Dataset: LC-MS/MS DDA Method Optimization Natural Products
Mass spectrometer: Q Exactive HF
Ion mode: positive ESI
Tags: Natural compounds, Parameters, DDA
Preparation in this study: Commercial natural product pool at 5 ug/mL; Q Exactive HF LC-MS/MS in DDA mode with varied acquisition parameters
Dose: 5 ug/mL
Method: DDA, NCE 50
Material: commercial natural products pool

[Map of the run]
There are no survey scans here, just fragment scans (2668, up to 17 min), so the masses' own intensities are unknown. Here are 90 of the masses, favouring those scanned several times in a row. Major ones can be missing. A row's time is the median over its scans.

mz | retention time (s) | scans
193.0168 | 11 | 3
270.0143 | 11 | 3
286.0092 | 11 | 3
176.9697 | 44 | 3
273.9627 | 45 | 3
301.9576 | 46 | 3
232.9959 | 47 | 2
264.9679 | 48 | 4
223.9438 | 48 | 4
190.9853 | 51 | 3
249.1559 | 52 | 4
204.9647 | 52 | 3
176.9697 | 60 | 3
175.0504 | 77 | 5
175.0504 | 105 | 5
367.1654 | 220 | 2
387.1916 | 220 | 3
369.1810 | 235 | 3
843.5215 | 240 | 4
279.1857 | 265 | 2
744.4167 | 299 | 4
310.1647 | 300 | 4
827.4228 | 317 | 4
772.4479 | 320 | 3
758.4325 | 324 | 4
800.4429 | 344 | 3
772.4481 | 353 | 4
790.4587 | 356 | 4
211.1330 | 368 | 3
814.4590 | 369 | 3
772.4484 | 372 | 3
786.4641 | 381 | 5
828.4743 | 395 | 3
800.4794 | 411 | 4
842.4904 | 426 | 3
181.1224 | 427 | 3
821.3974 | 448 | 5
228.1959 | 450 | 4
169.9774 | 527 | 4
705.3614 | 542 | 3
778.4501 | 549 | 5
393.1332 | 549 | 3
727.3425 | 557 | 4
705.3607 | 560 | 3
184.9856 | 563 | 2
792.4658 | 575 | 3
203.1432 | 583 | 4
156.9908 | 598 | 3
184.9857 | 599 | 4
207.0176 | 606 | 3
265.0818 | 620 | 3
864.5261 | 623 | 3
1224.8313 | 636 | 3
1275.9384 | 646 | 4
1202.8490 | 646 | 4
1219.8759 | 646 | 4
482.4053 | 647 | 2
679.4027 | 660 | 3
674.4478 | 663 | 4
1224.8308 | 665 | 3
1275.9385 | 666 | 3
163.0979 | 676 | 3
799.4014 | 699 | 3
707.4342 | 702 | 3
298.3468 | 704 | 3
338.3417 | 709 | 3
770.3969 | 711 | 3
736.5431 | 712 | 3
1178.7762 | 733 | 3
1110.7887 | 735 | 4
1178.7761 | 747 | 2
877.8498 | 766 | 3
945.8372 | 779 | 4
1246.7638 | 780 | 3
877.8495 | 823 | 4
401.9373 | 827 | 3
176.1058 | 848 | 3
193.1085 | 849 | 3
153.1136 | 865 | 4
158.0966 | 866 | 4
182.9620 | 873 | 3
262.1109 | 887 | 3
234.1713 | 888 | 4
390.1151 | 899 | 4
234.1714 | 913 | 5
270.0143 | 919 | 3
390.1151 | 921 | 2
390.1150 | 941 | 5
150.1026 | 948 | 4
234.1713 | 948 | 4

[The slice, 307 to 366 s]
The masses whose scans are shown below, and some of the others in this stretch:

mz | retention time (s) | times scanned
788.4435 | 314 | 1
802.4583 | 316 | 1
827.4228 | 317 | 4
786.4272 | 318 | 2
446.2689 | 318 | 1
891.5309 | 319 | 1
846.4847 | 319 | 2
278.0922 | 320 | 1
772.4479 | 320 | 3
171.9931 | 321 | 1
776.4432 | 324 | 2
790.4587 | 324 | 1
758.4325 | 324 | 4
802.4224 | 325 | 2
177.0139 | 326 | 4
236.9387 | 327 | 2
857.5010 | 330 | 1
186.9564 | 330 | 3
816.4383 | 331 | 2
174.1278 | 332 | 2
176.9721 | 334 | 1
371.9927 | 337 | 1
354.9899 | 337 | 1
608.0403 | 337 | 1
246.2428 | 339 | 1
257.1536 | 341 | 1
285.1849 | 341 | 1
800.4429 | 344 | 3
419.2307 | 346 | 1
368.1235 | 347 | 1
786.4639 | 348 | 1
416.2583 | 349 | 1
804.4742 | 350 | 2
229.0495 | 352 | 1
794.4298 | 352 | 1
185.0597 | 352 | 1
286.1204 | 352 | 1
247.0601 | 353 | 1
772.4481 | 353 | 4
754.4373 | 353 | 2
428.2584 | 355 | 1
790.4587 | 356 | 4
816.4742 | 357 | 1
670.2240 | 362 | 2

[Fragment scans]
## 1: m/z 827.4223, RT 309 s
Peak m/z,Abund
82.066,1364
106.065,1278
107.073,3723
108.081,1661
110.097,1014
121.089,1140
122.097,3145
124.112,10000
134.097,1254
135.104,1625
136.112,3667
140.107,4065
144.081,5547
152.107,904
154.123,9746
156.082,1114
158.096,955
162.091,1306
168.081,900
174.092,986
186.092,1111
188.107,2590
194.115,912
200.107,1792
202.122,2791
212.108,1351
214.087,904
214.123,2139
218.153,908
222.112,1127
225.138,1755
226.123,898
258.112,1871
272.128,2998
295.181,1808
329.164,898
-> Tentatively CCC12C=CCN3CCC4(c5cc(C6(C(=O)OC)CC7CN(CCc8c6[nH]c6ccccc86)CC(O)(CCO)C7)c(OC)cc5N(C)C4C(O)(C(=O)OC)C1OC(C)=O)C32 or a related isomer (C46H58N4O10, [M+H]+).
Fragment ions:
- m/z 295.181 C19H23N2O+
- m/z 272.128 C16H18NO3+
- m/z 258.112 C15H16NO3+
- m/z 226.123 C15H16NO+
- m/z 225.138 C15H17N2+
- m/z 214.123 C14H16NO+
- m/z 214.087 C13H12NO2+
- m/z 212.108 C14H14NO+
- m/z 202.122 C13H16NO+
- m/z 200.107 C13H14NO+
- m/z 188.107 C12H14NO+
- m/z 186.092 C12H12NO+
- m/z 174.092 C11H12NO+
- m/z 168.081 C12H10N+
- m/z 162.091 C10H12NO+
- m/z 158.096 C11H12N+
- m/z 156.082 C11H10N+
- m/z 154.123 C9H16NO+
- m/z 152.107 C9H14NO+
- m/z 144.081 C10H10N+
- m/z 140.107 C8H14NO+
- m/z 136.112 C9H14N+
- m/z 135.104 C9H13N+•
- m/z 134.097 C9H12N+
- m/z 124.112 C8H14N+
- m/z 122.097 C8H12N+
- m/z 121.089 C8H11N+•
- m/z 110.097 C7H12N+
- m/z 108.081 C7H10N+
- m/z 107.073 C7H9N+•
- m/z 106.065 C7H8N+
- m/z 82.066 C5H8N+

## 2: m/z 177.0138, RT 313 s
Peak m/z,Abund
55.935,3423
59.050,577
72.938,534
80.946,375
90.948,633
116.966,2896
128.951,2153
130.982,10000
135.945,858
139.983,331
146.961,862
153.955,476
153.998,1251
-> Likely inorganic or metal-containing ion.

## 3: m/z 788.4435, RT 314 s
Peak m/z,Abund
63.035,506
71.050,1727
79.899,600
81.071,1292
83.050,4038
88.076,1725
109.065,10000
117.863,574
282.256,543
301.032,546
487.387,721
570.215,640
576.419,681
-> Tentatively CCCC(=O)OC1C(C)OC(OC2C(C)OC(OC3C(CC=O)CC(C)C(O)C=CCC(C)OC(=O)CC(OC(C)=O)C3OC)C(O)C2N(C)C)CC1(C)O or a related isomer (C39H65NO15, [M+H]+).
Fragment ions:
- m/z 109.065 C7H9O+
- m/z 88.076 C4H10NO+
- m/z 83.050 C5H7O+
- m/z 81.071 C6H9+
- m/z 71.050 C4H7O+

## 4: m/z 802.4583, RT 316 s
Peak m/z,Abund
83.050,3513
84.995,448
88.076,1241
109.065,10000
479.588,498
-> Tentatively COC1C(OC(C)=O)CC(=O)OC(C)CC=CC(O)C(C)CC(CC=O)C1OC1OC(C)C(OC2CC(C)(O)C(OC(=O)CC(C)C)C(C)O2)C(N(C)C)C1O or a related isomer (C40H67NO15, [M+H]+).
Fragment ions:
- m/z 109.065 C7H9O+
- m/z 88.076 C4H10NO+
- m/z 83.050 C5H7O+
Structure candidates for C40H67NO15 [M+H]+, most likely first:
- COC1C(OC(C)=O)CC(=O)OC(C)CC=CC(O)C(C)CC(CC=O)C1OC1OC(C)C(OC2CC(C)(O)C(OC(=O)CC(C)C)C(C)O2)C(N(C)C)C1O, p=0.39
- COC1C(OC(C)=O)CC(=O)OC(C)CCCC(=O)C(C)CC(CC=O)C1OC1OC(C)C(OC2CC(C)(O)C(OC(=O)CC(C)C)C(C)O2)C(N(C)C)C1O, p=0.04
- something else, p=0.57

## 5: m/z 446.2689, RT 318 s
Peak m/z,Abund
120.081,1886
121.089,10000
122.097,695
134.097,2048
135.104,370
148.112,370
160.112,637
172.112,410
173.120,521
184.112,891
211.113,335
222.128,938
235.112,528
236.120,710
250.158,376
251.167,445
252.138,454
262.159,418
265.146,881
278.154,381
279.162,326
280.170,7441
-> C29H36NO3+; most likely C29H35NO3 as [M+H]+. No structure assigned.
Fragment ions:
- m/z 280.170 C19H22NO+ (loss of C10H14O2)
- m/z 262.159 C19H20N+ (loss of C10H16O3)
- m/z 252.138 C17H18NO+ (loss of C12H18O2)
- m/z 235.112 C17H15O+
- m/z 222.128 C16H16N+
- m/z 184.112 C13H14N+
- m/z 172.112 C12H14N+
- m/z 160.112 C11H14N+
- m/z 134.097 C9H12N+
- m/z 122.097 C8H12N+
- m/z 121.089 C8H11N+•
- m/z 120.081 C8H10N+
Structure candidates for C29H35NO3 [M+H]+, most likely first:
- CN(C)c1ccc(C2CC3(C)C(CCC3(O)C#CCO)C3CCC4=CC(=O)CCC4=C23)cc1, p=0.15
- CC#CC1(O)CCC2C3CCC4=CC(=O)CCC4=C3C(c3ccc(N(C)C)cc3)OCC21C, p=0.11
- CC#CC1(O)OCCC2C3CCC4=CC(=O)CCC4=C3C(c3ccc(N(C)C)cc3)CC21C, p=0.05
- something else, p=0.69

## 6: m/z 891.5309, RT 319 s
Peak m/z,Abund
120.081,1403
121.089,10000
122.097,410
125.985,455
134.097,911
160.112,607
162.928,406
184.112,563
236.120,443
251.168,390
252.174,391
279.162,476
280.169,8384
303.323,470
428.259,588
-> Elutes with scan 5, and together they fit one molecule, C29H35NO3, as [M+H]+ there and [2M+H]+ here. The ion is then C58H71N2O6+.
Fragment ions:
- m/z 428.259 C29H34NO2+
- m/z 280.169 C19H22NO+
- m/z 184.112 C13H14N+
- m/z 160.112 C11H14N+
- m/z 134.097 C9H12N+
- m/z 122.097 C8H12N+
- m/z 121.089 C8H11N+•
- m/z 120.081 C8H10N+

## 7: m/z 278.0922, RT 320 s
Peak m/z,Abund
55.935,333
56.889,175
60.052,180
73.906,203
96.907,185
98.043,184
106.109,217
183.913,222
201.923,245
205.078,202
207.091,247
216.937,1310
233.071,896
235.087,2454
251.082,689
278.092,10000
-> Ion formula probably C16H12N3O2+.
Fragment ions:
- m/z 278.092 C16H12N3O2+ precursor
- m/z 251.082 C15H11N2O2+ (loss of HCN)
- m/z 235.087 C15H11N2O+ (loss of HNCO)
- m/z 233.071 C15H9N2O+ (loss of CH3NO)

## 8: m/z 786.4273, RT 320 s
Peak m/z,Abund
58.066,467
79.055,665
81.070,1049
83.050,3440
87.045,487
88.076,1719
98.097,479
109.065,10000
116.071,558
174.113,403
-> C39H64NO15+; most likely C39H63NO15 as [M+H]+. No structure assigned. Class: Carboxylic acids and derivatives.
Fragment ions:
- m/z 174.113 C8H16NO3+
- m/z 116.071 C5H10NO2+
- m/z 109.065 C7H9O+
- m/z 98.097 C6H12N+
- m/z 88.076 C4H10NO+
- m/z 87.045 C4H7O2+
- m/z 83.050 C5H7O+
- m/z 81.070 C6H9+
- m/z 79.055 C6H7+
- m/z 58.066 C3H8N+

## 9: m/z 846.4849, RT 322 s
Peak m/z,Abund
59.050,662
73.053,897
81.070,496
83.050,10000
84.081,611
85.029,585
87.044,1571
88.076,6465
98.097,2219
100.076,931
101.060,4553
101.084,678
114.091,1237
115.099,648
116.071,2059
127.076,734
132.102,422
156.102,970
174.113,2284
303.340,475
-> Tentatively COC1C(O)CC(=O)OC(C)CC=CC=CC(OC2CC(C)(O)C(O)C(C)O2)C(C)CC(CC=O)C1OC1OC(C)C(OC2CC(C)(O)C(O)C(C)O2)C(N(C)C)C1O (C42H71NO16, [M+H]+). Class: Organooxygen compounds.
Fragment ions:
- m/z 174.113 C8H16NO3+
- m/z 156.102 C8H14NO2+
- m/z 132.102 C6H14NO2+
- m/z 127.076 C7H11O2+
- m/z 116.071 C5H10NO2+
- m/z 114.091 C6H12NO+
- m/z 101.060 C5H9O2+
- m/z 100.076 C5H10NO+
- m/z 98.097 C6H12N+
- m/z 88.076 C4H10NO+
- m/z 87.044 C4H7O2+
- m/z 85.029 C4H5O2+
- m/z 84.081 C5H10N+
- m/z 83.050 C5H7O+
- m/z 81.070 C6H9+
- m/z 59.050 C3H7O+
Structure candidates for C42H71NO16 [M+H]+, most likely first:
- COC1C(O)CC(=O)OC(C)CC=CC=CC(OC2CC(C)(O)C(O)C(C)O2)C(C)CC(CC=O)C1OC1OC(C)C(OC2CC(C)(O)C(O)C(C)O2)C(N(C)C)C1O, p=0.52
- COC1C(O)CC(=O)OC(C)CC=CC=CC(OC2CC(C)(O)C(O)CO2)C(C)CC(CC=O)C1OC1OC(C)C(OC2CC(C)(OC)C(O)C(C)O2)C(N(C)C)C1O (in silico), p=0.03
- something else, p=0.45

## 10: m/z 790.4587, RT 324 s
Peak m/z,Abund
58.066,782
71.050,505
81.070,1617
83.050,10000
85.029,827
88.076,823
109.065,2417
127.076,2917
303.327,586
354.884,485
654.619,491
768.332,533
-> Ion formula probably C39H68NO15+.
Fragment ions:
- m/z 127.076 C7H11O2+
- m/z 109.065 C7H9O+
- m/z 88.076 C4H10NO+
- m/z 85.029 C4H5O2+
- m/z 83.050 C5H7O+
- m/z 81.070 C6H9+
- m/z 71.050 C4H7O+
- m/z 58.066 C3H8N+

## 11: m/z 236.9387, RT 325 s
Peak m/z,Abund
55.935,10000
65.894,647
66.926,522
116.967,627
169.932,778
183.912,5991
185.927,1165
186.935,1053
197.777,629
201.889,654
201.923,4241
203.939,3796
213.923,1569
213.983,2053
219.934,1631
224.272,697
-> Likely inorganic or metal-containing ion.

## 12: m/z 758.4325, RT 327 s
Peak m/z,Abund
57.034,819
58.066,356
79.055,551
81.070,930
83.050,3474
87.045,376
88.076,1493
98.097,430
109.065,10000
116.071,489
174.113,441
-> Tentatively Leucomycin A7, CCC(=O)OC1C(C)OC(OC2C(C)OC(OC3C(CC=O)CC(C)C(O)C=CC=CCC(C)OC(=O)CC(O)C3OC)C(O)C2N(C)C)CC1(C)O (C38H63NO14, [M+H]+).
Fragment ions:
- m/z 174.113 C8H16NO3+
- m/z 116.071 C5H10NO2+
- m/z 109.065 C7H9O+
- m/z 98.097 C6H12N+
- m/z 88.076 C4H10NO+
- m/z 83.050 C5H7O+
- m/z 81.070 C6H9+
- m/z 79.055 C6H7+
- m/z 57.034 C3H5O+
Structure candidates for C38H63NO14 [M+H]+, most likely first:
- Leucomycin A7, CCC(=O)OC1C(C)OC(OC2C(C)OC(OC3C(CC=O)CC(C)C(O)C=CC=CCC(C)OC(=O)CC(O)C3OC)C(O)C2N(C)C)CC1(C)O, p=0.68
- something else, p=0.32

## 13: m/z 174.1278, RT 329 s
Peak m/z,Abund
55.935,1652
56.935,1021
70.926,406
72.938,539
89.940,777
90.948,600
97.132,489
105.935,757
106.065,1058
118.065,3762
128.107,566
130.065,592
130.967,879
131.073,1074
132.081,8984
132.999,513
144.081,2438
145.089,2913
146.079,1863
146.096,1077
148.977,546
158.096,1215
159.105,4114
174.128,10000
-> Likely 2,2,4-Trimethyl-1,2-dihydroquinoline, CC1=CC(C)(C)Nc2ccccc21 (C12H15N, [M+H]+). Class: Quinolines and derivatives.
Fragment ions:
- m/z 174.128 C12H16N+ precursor
- m/z 159.105 C11H13N+•
- m/z 158.096 C11H12N+ (loss of CH4)
- m/z 146.096 C10H12N+ (loss of C2H4)
- m/z 145.089 C10H11N+•
- m/z 144.081 C10H10N+ (loss of C2H6)
- m/z 132.081 C9H10N+ (loss of C3H6)
- m/z 131.073 C9H9N+•
- m/z 130.065 C9H8N+ (loss of C3H8)
- m/z 118.065 C8H8N+ (loss of C4H8)
- m/z 106.065 C7H8N+ (loss of C5H8)
Structure candidates for C12H15N [M+H]+, most likely first:
- 2,2,4-Trimethyl-1,2-dihydroquinoline, CC1=CC(C)(C)Nc2ccccc21, p=0.87
- something else, p=0.13

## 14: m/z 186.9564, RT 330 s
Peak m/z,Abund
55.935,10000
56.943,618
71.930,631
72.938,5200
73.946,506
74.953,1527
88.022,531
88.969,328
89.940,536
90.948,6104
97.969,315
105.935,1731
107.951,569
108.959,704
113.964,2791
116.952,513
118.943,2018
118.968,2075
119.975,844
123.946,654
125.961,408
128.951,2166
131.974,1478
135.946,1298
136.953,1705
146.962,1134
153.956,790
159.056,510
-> Likely inorganic or metal-containing ion.

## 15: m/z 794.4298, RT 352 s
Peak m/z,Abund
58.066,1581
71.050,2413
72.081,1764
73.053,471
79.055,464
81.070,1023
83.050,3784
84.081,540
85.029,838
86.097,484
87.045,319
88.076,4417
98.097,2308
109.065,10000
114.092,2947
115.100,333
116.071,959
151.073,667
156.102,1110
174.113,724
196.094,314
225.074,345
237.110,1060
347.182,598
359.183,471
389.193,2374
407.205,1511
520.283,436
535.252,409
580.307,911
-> Tentatively Leucomycin A5, CCCC(=O)OC1C(C)OC(OC2C(C)OC(OC3C(CC=O)CC(C)C(O)C=CC=CCC(C)OC(=O)CC(O)C3OC)C(O)C2N(C)C)CC1(C)O or a related isomer (C39H65NO14, [M+Na]+).
Fragment ions:
- m/z 535.252 C26H40NaO10+
- m/z 407.205 C20H32NaO7+
- m/z 389.193 C20H30NaO6+
- m/z 359.183 C19H28NaO5+
- m/z 237.110 C11H18NaO4+
- m/z 174.113 C8H16NO3+
- m/z 156.102 C8H14NO2+
- m/z 151.073 C7H12NaO2+
- m/z 116.071 C5H10NO2+
- m/z 114.092 C6H12NO+
- m/z 109.065 C7H9O+
- m/z 98.097 C6H12N+
- m/z 88.076 C4H10NO+
- m/z 86.097 C5H12N+
- m/z 85.029 C4H5O2+
- m/z 84.081 C5H10N+
- m/z 83.050 C5H7O+
- m/z 81.070 C6H9+
- m/z 79.055 C6H7+
- m/z 72.081 C4H10N+
- m/z 71.050 C4H7O+
- m/z 58.066 C3H8N+
Structure candidates for C39H65NO14 [M+Na]+, most likely first:
- Leucomycin A5, CCCC(=O)OC1C(C)OC(OC2C(C)OC(OC3C(CC=O)CC(C)C(O)C=CC=CCC(C)OC(=O)CC(O)C3OC)C(O)C2N(C)C)CC1(C)O, p=0.24
- something else, p=0.76

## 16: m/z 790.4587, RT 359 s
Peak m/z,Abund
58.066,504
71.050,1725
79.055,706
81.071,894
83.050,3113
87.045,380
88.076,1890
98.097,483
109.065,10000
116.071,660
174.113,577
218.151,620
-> Composition C39H68NO15+; not identified further. Class: Fatty Acyls.
Fragment ions:
- m/z 174.113 C8H16NO3+
- m/z 116.071 C5H10NO2+
- m/z 109.065 C7H9O+
- m/z 98.097 C6H12N+
- m/z 88.076 C4H10NO+
- m/z 83.050 C5H7O+
- m/z 81.071 C6H9+
- m/z 79.055 C6H7+
- m/z 71.050 C4H7O+
- m/z 58.066 C3H8N+

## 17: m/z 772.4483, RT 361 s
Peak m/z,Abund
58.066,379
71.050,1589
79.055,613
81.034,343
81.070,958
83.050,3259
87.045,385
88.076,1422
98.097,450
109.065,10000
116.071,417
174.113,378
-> Elutes with scan 15, and together they fit one molecule, C39H65NO14, as [M+Na]+ there and [M+H]+ here. So this ion is probably C39H66NO14+.
Fragment ions:
- m/z 116.071 C5H10NO2+
- m/z 109.065 C7H9O+
- m/z 98.097 C6H12N+
- m/z 88.076 C4H10NO+
- m/z 83.050 C5H7O+
- m/z 81.070 C6H9+
- m/z 79.055 C6H7+
- m/z 71.050 C4H7O+

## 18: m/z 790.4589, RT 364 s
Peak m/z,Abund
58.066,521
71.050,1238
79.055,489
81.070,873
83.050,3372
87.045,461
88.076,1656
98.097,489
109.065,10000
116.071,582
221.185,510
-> Composition C39H68NO15+; not identified further. Class: Fatty Acyls.
Fragment ions:
- m/z 116.071 C5H10NO2+
- m/z 109.065 C7H9O+
- m/z 98.097 C6H12N+
- m/z 88.076 C4H10NO+
- m/z 87.045 C4H7O2+
- m/z 83.050 C5H7O+
- m/z 81.070 C6H9+
- m/z 79.055 C6H7+
- m/z 71.050 C4H7O+
- m/z 58.066 C3H8N+

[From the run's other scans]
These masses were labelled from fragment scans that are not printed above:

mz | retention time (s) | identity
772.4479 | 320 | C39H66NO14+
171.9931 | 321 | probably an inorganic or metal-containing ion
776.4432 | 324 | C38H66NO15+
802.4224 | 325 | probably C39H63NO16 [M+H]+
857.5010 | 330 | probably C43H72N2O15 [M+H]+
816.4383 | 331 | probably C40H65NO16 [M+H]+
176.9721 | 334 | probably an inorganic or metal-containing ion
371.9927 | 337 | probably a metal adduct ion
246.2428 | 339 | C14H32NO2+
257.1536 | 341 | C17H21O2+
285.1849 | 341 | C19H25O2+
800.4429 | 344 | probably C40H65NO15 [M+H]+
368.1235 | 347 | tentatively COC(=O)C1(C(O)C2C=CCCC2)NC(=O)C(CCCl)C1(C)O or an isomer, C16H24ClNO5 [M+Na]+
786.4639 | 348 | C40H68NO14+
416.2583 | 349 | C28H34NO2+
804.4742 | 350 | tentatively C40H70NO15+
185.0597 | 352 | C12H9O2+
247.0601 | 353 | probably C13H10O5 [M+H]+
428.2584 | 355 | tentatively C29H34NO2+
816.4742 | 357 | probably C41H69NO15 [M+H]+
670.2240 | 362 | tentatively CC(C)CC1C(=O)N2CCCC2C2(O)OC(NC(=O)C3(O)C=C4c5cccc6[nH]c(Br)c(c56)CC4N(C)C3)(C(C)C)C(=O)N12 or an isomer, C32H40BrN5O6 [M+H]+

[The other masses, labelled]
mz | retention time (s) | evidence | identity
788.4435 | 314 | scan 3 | tentatively CCCC(=O)OC1C(C)OC(OC2C(C)OC(OC3C(CC=O)CC(C)C(O)C=CCC(C)OC(=O)CC(OC(C)=O)C3OC)C(O)C2N(C)C)CC1(C)O or an isomer, C39H65NO15 [M+H]+
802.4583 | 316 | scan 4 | tentatively COC1C(OC(C)=O)CC(=O)OC(C)CC=CC(O)C(C)CC(CC=O)C1OC1OC(C)C(OC2CC(C)(O)C(OC(=O)CC(C)C)C(C)O2)C(N(C)C)C1O or an isomer, C40H67NO15 [M+H]+
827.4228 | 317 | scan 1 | tentatively CCC12C=CCN3CCC4(c5cc(C6(C(=O)OC)CC7CN(CCc8c6[nH]c6ccccc86)CC(O)(CCO)C7)c(OC)cc5N(C)C4C(O)(C(=O)OC)C1OC(C)=O)C32 or an isomer, C46H58N4O10 [M+H]+
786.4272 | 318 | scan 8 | probably C39H63NO15 [M+H]+
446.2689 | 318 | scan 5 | probably C29H35NO3 [M+H]+
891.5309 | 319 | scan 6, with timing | probably [2M+H]+ of the molecule that gives 446.2689 (C29H35NO3)
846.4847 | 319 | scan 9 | tentatively COC1C(O)CC(=O)OC(C)CC=CC=CC(OC2CC(C)(O)C(O)C(C)O2)C(C)CC(CC=O)C1OC1OC(C)C(OC2CC(C)(O)C(O)C(C)O2)C(N(C)C)C1O, C42H71NO16 [M+H]+
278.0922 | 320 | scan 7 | tentatively C16H12N3O2+
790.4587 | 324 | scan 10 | tentatively C39H68NO15+
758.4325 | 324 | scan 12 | tentatively Leucomycin A7, C38H63NO14 [M+H]+
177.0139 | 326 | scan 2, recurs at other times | probably an inorganic or metal-containing ion (perhaps background, or a peak's tail)
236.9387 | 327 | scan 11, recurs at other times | probably an inorganic or metal-containing ion (perhaps background, or a peak's tail)
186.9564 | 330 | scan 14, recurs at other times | probably an inorganic or metal-containing ion (perhaps background, or a peak's tail)
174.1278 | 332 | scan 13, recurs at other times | likely 2,2,4-Trimethyl-1,2-dihydroquinoline, C12H15N [M+H]+, usually a lab contaminant (perhaps background, or a peak's tail)
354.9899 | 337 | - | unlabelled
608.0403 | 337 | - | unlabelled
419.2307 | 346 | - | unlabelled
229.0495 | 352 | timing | probably [M+H-H2O]+ of the molecule that gives 247.0601 (C13H10O5)
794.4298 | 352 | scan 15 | tentatively Leucomycin A5 or an isomer, C39H65NO14 [M+Na]+
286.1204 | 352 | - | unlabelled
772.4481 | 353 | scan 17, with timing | probably [M+H]+ of the molecule that gives 794.4298 (tentatively Leucomycin A5 or an isomer)
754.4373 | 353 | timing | probably [M+H-H2O]+ of the molecule that gives 794.4298 (tentatively Leucomycin A5 or an isomer)
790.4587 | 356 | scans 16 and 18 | C39H68NO15+

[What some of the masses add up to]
- At 318 s, 2 masses probably come from one molecule, C29H35NO3: 446.2689 [M+H]+ and 891.5309 [2M+H]+.
- At 352 s, 3 masses probably come from one molecule, tentatively Leucomycin A5 or an isomer (C39H65NO14): 794.4298 [M+Na]+, 772.4481 [M+H]+ and 754.4373 [M+H-H2O]+.
- At 353 s, 2 masses probably come from one molecule, C13H10O5: 247.0601 [M+H]+ and 229.0495 [M+H-H2O]+.